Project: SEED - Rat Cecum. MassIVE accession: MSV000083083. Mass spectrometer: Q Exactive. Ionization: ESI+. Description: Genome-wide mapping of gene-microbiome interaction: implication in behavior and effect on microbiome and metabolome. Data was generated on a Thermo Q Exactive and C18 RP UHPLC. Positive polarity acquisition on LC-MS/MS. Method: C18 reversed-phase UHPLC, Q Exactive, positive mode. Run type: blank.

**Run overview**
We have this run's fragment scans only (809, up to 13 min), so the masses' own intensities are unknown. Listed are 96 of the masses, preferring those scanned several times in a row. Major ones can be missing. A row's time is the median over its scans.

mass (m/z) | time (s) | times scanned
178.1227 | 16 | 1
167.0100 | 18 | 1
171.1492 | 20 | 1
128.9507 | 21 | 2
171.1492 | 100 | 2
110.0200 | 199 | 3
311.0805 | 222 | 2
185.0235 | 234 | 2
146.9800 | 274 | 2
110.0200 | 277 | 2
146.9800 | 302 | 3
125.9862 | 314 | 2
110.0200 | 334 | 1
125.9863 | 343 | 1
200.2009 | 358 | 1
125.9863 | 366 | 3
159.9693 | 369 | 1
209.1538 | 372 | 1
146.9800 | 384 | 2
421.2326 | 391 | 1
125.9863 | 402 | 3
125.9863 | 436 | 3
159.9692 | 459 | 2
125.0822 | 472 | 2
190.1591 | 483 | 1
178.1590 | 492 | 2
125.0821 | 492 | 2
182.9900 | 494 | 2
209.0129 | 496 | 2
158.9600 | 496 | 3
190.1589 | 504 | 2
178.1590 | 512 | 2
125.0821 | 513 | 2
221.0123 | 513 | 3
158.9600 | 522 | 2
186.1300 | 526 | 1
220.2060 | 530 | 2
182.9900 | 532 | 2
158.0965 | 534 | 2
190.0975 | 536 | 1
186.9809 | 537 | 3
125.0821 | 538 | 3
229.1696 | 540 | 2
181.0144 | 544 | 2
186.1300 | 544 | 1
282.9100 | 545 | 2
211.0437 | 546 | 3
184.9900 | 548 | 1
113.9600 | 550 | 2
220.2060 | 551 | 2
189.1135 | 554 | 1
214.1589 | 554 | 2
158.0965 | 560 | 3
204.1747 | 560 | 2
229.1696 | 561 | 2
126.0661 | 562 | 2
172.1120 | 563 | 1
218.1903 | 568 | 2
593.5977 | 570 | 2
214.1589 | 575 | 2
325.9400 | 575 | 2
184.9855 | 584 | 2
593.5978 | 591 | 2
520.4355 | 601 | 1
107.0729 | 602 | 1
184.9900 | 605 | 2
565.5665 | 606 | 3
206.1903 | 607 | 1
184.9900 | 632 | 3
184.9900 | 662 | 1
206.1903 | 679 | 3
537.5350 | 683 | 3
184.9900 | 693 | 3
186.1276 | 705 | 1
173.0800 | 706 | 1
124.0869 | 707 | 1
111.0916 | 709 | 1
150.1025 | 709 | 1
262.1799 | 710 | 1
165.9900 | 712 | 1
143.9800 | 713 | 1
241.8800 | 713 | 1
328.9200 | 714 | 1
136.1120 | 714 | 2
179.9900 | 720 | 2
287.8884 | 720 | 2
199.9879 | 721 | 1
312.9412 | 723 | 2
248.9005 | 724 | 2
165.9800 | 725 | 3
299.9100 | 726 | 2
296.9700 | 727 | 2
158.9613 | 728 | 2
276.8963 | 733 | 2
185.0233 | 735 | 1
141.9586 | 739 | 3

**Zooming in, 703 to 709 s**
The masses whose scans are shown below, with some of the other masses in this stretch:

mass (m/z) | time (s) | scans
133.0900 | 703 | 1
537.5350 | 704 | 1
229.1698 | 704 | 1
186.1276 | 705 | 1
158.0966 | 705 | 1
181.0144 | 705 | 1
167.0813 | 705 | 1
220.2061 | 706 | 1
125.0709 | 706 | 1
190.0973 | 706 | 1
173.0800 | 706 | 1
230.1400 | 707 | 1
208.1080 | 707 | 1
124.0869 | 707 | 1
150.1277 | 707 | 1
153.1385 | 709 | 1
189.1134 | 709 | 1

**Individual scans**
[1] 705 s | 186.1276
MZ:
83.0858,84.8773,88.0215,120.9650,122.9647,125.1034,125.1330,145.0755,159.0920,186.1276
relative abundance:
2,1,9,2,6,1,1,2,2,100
Reads as inorganic or metal-containing ion. A better scan would help confirm this. Estimated probability 0.78.

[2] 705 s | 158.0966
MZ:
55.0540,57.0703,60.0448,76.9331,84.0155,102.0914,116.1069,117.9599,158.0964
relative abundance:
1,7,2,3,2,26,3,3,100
Reads as inorganic or metal-containing ion. A better scan would help confirm this. Estimated probability 0.78.

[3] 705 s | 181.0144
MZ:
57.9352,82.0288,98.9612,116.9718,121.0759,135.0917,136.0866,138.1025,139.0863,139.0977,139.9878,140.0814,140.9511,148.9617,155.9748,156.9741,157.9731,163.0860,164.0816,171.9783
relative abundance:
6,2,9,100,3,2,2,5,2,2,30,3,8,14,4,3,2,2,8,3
Reads as inorganic or metal-containing ion. Estimated probability 0.80.

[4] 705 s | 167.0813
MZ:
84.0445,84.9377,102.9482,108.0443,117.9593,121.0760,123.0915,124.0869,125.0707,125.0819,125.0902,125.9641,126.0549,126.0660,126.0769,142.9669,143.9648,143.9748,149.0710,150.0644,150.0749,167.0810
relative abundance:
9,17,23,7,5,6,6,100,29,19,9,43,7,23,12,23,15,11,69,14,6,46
Precursor loses H2O to 149.0710, C2H2O to 125.0707. Tentative composition C8H11N2O2+. The call may need more than this one scan. Some main peaks are unassigned, so the spectrum may be mixed.

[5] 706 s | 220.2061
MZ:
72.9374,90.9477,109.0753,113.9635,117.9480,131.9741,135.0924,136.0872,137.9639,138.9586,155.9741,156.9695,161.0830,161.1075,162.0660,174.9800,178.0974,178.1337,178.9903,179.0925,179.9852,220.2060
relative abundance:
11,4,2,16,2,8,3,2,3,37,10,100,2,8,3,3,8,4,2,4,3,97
Composition C15H26N+; not identified further. A better scan would help confirm this. Some main peaks are unassigned, so the spectrum may be mixed.

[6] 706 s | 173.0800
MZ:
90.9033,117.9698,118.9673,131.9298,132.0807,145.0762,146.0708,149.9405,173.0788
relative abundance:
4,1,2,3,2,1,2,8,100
No confident match or formula.

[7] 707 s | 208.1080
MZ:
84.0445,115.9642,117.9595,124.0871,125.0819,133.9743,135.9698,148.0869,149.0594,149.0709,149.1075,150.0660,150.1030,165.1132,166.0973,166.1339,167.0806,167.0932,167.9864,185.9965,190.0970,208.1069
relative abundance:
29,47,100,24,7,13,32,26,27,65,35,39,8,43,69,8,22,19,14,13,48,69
Precursor loses H2O to 190.0970, C2H2O to 166.0973, C2H4O2 to 148.0869. Tentative composition C10H14N3O2+. Estimated probability 0.52.
Possible structures for C10H13N3O2 [M+H]+ (probability): 10% N-(3-acetamido-5-aminophenyl)acetamide, CC(=O)Nc1cc(N)cc(NC(C)=O)c1 | 5% N-(3-acetamido-4-aminophenyl)acetamide, CC(=O)Nc1ccc(N)c(NC(C)=O)c1 | 3% N-(4-acetamido-3-aminophenyl)acetamide, CC(=O)Nc1ccc(NC(C)=O)c(N)c1 | 82% something else

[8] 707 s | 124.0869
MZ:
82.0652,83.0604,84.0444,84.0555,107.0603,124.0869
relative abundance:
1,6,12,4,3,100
Precursor loses NH3 to 107.0603. Composition C6H10N3+; not identified further. Estimated probability 1.00.

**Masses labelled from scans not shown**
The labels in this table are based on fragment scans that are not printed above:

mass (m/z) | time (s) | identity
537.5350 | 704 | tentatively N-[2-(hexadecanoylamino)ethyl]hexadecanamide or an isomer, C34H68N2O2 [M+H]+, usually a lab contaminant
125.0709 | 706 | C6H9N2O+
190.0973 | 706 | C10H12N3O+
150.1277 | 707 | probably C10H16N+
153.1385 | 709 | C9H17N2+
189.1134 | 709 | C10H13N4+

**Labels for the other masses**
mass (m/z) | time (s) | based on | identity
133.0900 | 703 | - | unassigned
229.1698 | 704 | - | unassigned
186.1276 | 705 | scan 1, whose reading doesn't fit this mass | unassigned
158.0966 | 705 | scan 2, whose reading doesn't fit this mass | unassigned
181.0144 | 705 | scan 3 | probably an inorganic or metal-containing ion
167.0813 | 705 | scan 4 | tentatively C8H11N2O2+ (the spectrum may be mixed)
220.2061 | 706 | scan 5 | probably C15H26N+ (the spectrum may be mixed)
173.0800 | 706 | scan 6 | unassigned
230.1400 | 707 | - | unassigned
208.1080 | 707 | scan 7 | tentatively C10H14N3O2+
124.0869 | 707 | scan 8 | C6H10N3+